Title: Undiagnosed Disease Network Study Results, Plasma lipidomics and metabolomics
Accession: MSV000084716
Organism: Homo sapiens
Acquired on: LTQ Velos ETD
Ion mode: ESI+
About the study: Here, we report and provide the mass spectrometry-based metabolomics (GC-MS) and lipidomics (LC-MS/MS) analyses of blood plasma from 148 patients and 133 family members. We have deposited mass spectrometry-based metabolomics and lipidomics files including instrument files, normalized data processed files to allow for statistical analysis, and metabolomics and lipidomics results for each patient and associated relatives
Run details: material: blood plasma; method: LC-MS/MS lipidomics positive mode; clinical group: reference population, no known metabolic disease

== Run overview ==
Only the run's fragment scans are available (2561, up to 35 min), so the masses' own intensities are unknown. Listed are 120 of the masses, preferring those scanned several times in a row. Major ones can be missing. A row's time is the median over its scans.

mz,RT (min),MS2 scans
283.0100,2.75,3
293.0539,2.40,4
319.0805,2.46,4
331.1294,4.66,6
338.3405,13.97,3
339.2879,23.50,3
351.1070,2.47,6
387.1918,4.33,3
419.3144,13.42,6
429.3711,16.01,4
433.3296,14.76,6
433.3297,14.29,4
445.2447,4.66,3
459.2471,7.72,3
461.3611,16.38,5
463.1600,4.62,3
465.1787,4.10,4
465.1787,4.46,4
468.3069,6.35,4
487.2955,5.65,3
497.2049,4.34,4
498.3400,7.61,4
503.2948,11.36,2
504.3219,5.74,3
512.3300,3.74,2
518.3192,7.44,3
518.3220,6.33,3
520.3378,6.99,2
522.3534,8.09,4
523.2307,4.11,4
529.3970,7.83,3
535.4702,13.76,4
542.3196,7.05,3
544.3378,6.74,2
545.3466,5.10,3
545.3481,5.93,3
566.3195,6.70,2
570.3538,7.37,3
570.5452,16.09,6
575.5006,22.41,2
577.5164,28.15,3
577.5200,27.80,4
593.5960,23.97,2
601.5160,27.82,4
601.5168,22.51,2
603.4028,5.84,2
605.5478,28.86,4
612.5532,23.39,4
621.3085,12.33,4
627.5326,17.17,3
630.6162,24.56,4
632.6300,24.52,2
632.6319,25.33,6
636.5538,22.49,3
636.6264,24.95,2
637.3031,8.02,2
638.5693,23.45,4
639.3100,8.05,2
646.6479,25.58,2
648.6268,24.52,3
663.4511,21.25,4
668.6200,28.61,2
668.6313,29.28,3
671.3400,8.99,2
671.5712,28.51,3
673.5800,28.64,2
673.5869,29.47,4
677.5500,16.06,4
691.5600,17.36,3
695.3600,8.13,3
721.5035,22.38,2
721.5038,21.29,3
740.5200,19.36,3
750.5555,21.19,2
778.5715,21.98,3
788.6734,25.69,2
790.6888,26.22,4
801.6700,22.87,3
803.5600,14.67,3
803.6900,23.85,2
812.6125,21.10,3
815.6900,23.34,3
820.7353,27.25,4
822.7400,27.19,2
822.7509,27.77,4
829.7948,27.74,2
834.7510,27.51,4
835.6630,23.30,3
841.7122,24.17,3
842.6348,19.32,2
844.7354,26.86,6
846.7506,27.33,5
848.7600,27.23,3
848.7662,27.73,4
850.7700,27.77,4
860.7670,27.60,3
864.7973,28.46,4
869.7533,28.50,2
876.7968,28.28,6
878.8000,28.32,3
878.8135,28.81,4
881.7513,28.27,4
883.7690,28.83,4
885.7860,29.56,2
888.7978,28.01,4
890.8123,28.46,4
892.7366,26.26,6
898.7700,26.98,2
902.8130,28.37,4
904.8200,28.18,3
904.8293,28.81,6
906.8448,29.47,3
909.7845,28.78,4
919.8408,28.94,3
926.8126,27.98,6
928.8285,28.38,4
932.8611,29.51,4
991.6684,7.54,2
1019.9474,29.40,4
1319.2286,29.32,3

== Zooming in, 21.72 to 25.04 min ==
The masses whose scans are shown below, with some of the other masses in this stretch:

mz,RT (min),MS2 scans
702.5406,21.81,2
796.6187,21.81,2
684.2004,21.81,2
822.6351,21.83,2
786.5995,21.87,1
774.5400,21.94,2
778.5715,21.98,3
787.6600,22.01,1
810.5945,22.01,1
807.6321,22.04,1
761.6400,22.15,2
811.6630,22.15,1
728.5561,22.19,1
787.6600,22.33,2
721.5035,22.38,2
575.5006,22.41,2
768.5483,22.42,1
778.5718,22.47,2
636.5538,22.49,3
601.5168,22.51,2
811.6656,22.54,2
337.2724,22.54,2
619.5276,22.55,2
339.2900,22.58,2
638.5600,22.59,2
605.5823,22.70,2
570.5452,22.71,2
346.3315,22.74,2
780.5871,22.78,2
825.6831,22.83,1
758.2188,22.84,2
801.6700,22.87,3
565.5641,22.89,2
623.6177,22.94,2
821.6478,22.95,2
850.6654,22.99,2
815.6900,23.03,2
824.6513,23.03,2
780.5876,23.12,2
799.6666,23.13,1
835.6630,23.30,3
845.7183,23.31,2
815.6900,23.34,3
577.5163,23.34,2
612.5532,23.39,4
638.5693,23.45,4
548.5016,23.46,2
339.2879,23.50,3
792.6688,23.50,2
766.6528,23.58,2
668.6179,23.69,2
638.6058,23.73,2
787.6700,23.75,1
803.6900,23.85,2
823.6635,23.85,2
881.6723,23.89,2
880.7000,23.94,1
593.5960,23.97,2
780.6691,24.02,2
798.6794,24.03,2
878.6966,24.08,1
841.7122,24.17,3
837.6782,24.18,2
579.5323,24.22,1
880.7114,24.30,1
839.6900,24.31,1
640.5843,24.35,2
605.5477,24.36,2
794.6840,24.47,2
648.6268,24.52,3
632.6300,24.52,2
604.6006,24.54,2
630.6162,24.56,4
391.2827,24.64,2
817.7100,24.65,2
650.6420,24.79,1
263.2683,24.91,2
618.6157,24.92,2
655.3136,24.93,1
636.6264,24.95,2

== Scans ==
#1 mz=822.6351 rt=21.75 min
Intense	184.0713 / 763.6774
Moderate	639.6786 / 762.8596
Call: Level 3: PC O-40:5 | C48H88NO7P | [M+H]+.
Assigned peaks: 639.6786: C46H87+

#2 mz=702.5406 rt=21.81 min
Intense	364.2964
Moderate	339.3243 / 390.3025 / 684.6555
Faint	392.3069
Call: Tentative composition C39H77NO7P+. This scan alone may not settle the call. Confidence 0.85.
Assigned peaks: 339.3243: C22H43O2+; 364.2964: C19H43NO3P+

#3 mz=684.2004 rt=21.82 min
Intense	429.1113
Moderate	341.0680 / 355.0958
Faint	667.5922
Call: Likely siloxane background ion. This scan alone may not settle the call. Confidence 0.93.

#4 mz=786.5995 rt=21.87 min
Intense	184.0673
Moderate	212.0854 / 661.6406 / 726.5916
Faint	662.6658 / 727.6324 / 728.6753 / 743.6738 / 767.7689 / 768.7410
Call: Composition C44H85NO8P+; not identified further. This scan alone may not settle the call. Some main peaks are unassigned, so the spectrum may be mixed.

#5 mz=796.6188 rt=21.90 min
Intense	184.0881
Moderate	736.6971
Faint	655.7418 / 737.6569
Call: Tentatively the lipid PC 38:2 (C46H88NO8P, [M+H-H2O]+). Confidence 0.61.

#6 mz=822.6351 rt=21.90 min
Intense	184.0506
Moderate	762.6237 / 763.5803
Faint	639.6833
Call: Tentative composition C48H89NO7P+. This scan alone may not settle the call. Confidence 0.75.
Assigned peaks: 184.0506: C12H8O2+•

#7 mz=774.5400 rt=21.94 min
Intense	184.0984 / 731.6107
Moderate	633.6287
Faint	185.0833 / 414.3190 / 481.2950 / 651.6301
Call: Tentative composition C43H78NNaO7P+. This ion alone may not settle the call. Some main peaks are unassigned, so the spectrum may be mixed.

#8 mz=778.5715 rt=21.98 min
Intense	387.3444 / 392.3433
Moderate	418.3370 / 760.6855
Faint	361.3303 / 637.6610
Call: Tentative composition C45H81NO7P+. This scan alone may not settle the call. Confidence 0.80.
Assigned peaks: 361.3303: C21H45O4+; 387.3444: C23H47O4+

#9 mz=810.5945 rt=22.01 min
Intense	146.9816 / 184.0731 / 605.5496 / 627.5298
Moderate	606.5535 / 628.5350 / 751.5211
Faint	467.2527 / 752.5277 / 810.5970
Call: Composition C44H86NNaO8P+; not identified further. This scan alone may not settle the call. Confidence 0.92.
Assigned peaks: 146.9816: C2H5NaO4P+; 467.2527: C23H41NaO6P+; 605.5496: C39H73O4+; 627.5298: C39H72NaO4+; 751.5211: C41H77NaO8P+; 810.5970: C44H86NNaO8P+ precursor

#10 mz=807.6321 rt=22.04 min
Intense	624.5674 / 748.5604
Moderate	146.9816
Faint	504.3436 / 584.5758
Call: Tentatively the lipid SM 40:2;O2 (C45H89N2O6P, [M+Na]+). Confidence 0.51.
Assigned peaks: 146.9816: C2H5NaO4P+; 748.5604: C42H80NNaO6P+

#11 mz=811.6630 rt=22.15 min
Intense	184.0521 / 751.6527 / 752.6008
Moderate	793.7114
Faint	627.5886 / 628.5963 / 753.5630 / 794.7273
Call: Likely the lipid SM 42:3;O2 (C47H91N2O6P, [M+H]+). This scan alone may not settle the call. Confidence 0.73.

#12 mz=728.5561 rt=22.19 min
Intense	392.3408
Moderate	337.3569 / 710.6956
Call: Composition C41H79NO7P+; not identified further. This scan alone may not settle the call. Confidence 0.97.

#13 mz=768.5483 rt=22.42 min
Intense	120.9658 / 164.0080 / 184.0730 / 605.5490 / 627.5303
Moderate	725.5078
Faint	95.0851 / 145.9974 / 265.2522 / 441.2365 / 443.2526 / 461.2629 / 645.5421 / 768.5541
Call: Composition C41H80NNaO8P+; not identified further. Confidence 0.97.
Assigned peaks: 145.9974: C2H6NNaO3P+; 164.0080: C2H8NNaO4P+; 265.2522: C18H33O+; 441.2365: C21H39NaO6P+; 443.2526: C21H41NaO6P+; 461.2629: C21H43NaO7P+; 605.5490: C39H73O4+; 627.5303: C39H72NaO4+; 725.5078: C39H75NaO8P+; 768.5541: C41H80NNaO8P+ precursor

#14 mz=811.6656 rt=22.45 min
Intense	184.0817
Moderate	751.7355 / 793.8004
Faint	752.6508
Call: Composition C47H92N2O6P+; not identified further.

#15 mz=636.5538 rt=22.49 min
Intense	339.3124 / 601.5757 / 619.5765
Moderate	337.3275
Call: Tentative composition C39H74NO5+. This scan alone may not settle the call. Some main peaks are unassigned, so the spectrum may be mixed.

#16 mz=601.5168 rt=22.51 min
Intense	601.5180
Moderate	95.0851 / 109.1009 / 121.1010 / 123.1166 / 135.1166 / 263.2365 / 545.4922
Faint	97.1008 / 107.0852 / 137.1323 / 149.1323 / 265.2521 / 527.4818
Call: Tentative composition C39H69O4+. Confidence 0.85.
Assigned peaks: 95.0851: C7H11+; 97.1008: C7H13+; 107.0852: C8H11+; 109.1009: C8H13+; 121.1010: C9H13+; 123.1166: C9H15+; 135.1166: C10H15+; 137.1323: C10H17+; 149.1323: C11H17+; 263.2365: C18H31O+; 265.2521: C18H33O+; 527.4818: C36H63O2+; 545.4922: C36H65O3+; 601.5180: C39H69O4+ precursor

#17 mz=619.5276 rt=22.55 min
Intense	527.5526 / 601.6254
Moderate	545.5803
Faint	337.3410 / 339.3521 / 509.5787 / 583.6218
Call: Tentative composition C39H71O5+. This scan alone may not settle the call. Some main peaks are unassigned, so the spectrum may be mixed.

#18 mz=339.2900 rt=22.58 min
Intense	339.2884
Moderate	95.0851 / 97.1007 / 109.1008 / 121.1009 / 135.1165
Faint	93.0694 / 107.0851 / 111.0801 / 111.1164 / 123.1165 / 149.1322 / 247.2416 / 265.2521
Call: Tentatively the lipid MG 18:1 (C21H40O4, [M+H-H2O]+). Confidence 0.63.
Assigned peaks: 93.0694: C7H9+; 95.0851: C7H11+; 97.1007: C7H13+; 107.0851: C8H11+; 109.1008: C8H13+; 111.0801: C7H11O+; 111.1164: C8H15+; 121.1009: C9H13+; 123.1165: C9H15+; 135.1165: C10H15+; 149.1322: C11H17+; 247.2416: C18H31+; 265.2521: C18H33O+; 339.2884: C21H39O3+ precursor

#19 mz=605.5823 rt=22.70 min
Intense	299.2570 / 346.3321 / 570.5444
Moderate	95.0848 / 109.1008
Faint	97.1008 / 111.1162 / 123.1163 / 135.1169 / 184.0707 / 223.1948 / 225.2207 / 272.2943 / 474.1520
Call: Precursor loses H2O + NH3 to 570.5444. Small ions: 123.1163 C9H15+, 109.1008 C8H13+, 97.1008 C7H13+, 95.0848 C7H11+. No confident formula. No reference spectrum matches.

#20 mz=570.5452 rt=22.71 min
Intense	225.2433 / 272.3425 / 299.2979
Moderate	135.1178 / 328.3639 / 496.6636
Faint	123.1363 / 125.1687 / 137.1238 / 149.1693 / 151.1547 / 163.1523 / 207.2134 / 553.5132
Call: Tentative composition C35H72NO4+. This scan alone may not settle the call.

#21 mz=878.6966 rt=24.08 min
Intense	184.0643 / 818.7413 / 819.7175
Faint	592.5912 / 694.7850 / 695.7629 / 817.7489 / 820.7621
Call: Tentative composition C52H97NO7P+. This scan alone may not settle the call.

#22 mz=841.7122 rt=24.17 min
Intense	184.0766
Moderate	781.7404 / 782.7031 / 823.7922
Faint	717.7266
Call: Tentative composition C49H98N2O6P+.

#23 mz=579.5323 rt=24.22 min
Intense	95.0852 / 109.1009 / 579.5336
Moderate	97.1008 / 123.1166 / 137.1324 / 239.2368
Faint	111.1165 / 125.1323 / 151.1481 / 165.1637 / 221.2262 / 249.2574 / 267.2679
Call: Tentative composition C37H71O4+.
Assigned peaks: 95.0852: C7H11+; 97.1008: C7H13+; 109.1009: C8H13+; 111.1165: C8H15+; 123.1166: C9H15+; 125.1323: C9H17+; 137.1324: C10H17+; 151.1481: C11H19+; 165.1637: C12H21+; 221.2262: C16H29+; 239.2368: C16H31O+; 249.2574: C18H33+; 267.2679: C18H35O+; 579.5336: C37H71O4+ precursor

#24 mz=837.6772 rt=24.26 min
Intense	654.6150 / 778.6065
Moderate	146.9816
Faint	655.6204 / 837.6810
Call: Likely the lipid SM 42:1;O2 (C47H95N2O6P, [M+Na]+). Confidence 0.83.
Assigned peaks: 146.9816: C2H5NaO4P+; 778.6065: C44H86NNaO6P+; 837.6810: C47H95N2NaO6P+ precursor

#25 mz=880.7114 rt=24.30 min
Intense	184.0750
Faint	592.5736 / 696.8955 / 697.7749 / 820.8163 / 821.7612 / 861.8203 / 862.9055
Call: Lipid PC O-44:4 (C52H98NO7P, [M+H]+); chains and positions are not fixed. Confidence 0.97.
Assigned peaks: 184.0750: C12H10NO+

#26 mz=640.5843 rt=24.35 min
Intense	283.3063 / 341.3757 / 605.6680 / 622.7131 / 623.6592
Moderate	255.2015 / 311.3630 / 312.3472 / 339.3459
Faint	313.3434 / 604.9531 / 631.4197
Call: Tentative composition C39H78NO5+. Some main peaks are unassigned, so the spectrum may be mixed.

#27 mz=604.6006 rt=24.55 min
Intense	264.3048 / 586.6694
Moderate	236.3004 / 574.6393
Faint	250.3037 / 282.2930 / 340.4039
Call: Tentative composition C40H78NO2+. This scan alone may not settle the call. Some main peaks are unassigned, so the spectrum may be mixed.

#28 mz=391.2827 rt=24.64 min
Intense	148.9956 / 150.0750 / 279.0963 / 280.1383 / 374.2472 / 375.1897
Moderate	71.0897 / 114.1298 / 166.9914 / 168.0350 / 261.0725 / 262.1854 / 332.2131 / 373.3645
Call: Tentative composition C24H39O4+. Some main peaks are unassigned, so the spectrum may be mixed.

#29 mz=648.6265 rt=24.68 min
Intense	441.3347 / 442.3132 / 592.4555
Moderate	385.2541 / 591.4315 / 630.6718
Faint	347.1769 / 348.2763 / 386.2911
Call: Tentative composition C42H82NO3+. This scan alone may not settle the call.

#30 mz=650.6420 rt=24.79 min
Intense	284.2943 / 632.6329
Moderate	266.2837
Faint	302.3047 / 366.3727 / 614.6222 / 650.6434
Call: Tentatively the lipid Cer 42:1;O2 (C42H83NO3, [M+H]+). Confidence 0.67.
Assigned peaks: 266.2837: C18H36N+; 284.2943: C18H38NO+; 302.3047: C18H40NO2+; 614.6222: C42H80NO+; 632.6329: C42H82NO2+; 650.6434: C42H84NO3+ precursor

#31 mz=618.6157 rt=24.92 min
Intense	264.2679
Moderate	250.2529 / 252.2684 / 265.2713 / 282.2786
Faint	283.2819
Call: Composition C41H80NO2+; not identified further. Confidence 1.00.
Assigned peaks: 250.2529: C17H32N+; 252.2684: C17H34N+; 264.2679: C18H34N+; 282.2786: C18H36NO+

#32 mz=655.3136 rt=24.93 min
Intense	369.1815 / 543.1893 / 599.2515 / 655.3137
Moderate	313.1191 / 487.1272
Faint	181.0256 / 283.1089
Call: Precursor loses C4H8 to 599.2515. Candidate ion formulas, none certain: C33H53O9P2+, score 0.25. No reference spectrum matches.

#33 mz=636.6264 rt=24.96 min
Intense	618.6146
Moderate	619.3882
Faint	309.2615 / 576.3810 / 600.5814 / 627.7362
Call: Likely the lipid Cer 41:1;O2 (C41H81NO3, [M+H]+). Confidence 0.80.
Assigned peaks: 618.6146: C41H80NO2+

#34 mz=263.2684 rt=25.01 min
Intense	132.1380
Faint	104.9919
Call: Tentative composition C14H35N2O2+. Confidence 0.74.
Assigned peaks: 132.1380: C7H18NO+

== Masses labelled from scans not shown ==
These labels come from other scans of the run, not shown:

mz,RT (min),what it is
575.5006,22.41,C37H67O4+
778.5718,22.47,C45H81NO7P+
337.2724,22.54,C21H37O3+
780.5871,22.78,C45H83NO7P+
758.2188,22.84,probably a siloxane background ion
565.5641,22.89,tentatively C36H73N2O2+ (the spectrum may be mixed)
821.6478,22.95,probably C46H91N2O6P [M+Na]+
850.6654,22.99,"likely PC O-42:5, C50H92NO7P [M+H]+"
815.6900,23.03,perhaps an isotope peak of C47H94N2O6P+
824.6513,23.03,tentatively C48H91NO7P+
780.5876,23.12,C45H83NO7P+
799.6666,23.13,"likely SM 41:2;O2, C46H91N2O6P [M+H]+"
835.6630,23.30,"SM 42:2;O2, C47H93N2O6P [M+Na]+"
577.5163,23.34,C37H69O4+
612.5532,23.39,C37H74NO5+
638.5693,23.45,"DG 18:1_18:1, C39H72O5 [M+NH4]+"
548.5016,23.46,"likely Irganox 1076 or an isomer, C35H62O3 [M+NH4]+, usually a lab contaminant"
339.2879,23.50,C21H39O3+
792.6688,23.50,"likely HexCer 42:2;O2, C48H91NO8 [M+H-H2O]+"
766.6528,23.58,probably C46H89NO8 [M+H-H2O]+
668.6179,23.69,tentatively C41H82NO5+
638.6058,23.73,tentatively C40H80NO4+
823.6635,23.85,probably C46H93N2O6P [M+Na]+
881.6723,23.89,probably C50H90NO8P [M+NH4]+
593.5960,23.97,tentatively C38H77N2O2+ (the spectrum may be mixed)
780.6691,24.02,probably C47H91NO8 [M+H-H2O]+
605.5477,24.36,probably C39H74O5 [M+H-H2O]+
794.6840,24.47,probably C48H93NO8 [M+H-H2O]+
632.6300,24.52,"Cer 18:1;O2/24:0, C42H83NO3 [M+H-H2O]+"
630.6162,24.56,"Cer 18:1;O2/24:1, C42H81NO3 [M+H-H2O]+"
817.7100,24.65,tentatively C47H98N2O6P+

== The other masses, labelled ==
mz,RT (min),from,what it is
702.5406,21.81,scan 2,tentatively C39H77NO7P+
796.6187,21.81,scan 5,"tentatively PC 38:2, C46H88NO8P [M+H-H2O]+"
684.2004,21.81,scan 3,probably a siloxane background ion
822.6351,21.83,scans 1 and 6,"PC O-40:5, C48H88NO7P [M+H]+"
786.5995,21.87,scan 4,probably C44H85NO8P+ (the spectrum may be mixed)
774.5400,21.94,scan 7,tentatively C43H78NNaO7P+ (the spectrum may be mixed)
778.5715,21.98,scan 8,tentatively C45H81NO7P+
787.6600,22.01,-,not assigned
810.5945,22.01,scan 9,probably C44H86NNaO8P+
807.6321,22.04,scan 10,"tentatively SM 40:2;O2, C45H89N2O6P [M+Na]+"
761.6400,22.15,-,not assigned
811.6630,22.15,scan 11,"likely SM 42:3;O2, C47H91N2O6P [M+H]+"
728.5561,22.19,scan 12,probably C41H79NO7P+
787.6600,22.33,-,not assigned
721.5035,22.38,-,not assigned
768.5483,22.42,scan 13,C41H80NNaO8P+
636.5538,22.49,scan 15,tentatively C39H74NO5+ (the spectrum may be mixed)
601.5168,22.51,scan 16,tentatively C39H69O4+
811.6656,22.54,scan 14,probably C47H92N2O6P+
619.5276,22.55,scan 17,tentatively C39H71O5+ (the spectrum may be mixed)
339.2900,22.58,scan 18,"tentatively MG 18:1, C21H40O4 [M+H-H2O]+"
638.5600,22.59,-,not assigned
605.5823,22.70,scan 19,not assigned
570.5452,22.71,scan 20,tentatively C35H72NO4+
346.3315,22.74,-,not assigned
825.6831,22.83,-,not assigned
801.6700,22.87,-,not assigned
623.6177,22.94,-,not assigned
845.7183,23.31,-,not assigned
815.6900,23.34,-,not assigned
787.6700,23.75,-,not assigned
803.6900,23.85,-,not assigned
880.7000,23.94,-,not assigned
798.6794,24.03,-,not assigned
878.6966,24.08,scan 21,tentatively C52H97NO7P+
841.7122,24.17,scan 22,tentatively C49H98N2O6P+
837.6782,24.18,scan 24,"likely SM 42:1;O2, C47H95N2O6P [M+Na]+"
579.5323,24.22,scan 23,tentatively C37H71O4+
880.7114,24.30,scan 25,"PC O-44:4, C52H98NO7P [M+H]+"
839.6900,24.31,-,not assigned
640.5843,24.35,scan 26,tentatively C39H78NO5+ (the spectrum may be mixed)
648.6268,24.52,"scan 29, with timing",probably [M+H]+ of the molecule that gives 630.6162 (Cer 18:1;O2/24:1)
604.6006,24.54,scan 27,tentatively C40H78NO2+ (the spectrum may be mixed)
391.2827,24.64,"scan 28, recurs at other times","tentatively C24H39O4+ (the spectrum may be mixed) (perhaps background, or a peak's tail)"
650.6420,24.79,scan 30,"tentatively Cer 42:1;O2, C42H83NO3 [M+H]+"
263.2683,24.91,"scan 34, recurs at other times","tentatively C14H35N2O2+ (perhaps background, or a peak's tail)"
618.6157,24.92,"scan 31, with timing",probably [M+H-H2O]+ of the molecule that gives 636.6264 (likely Cer 41:1;O2)
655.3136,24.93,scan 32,not assigned
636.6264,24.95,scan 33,"likely Cer 41:1;O2, C41H81NO3 [M+H]+"

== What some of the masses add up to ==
- At 24.56 min, 2 masses probably come from one molecule, Cer 18:1;O2/24:1 (C42H81NO3): 630.6162 [M+H-H2O]+ and 648.6268 [M+H]+.
- At 24.95 min, 2 masses probably come from one molecule, likely Cer 41:1;O2 (C41H81NO3): 636.6264 [M+H]+ and 618.6157 [M+H-H2O]+.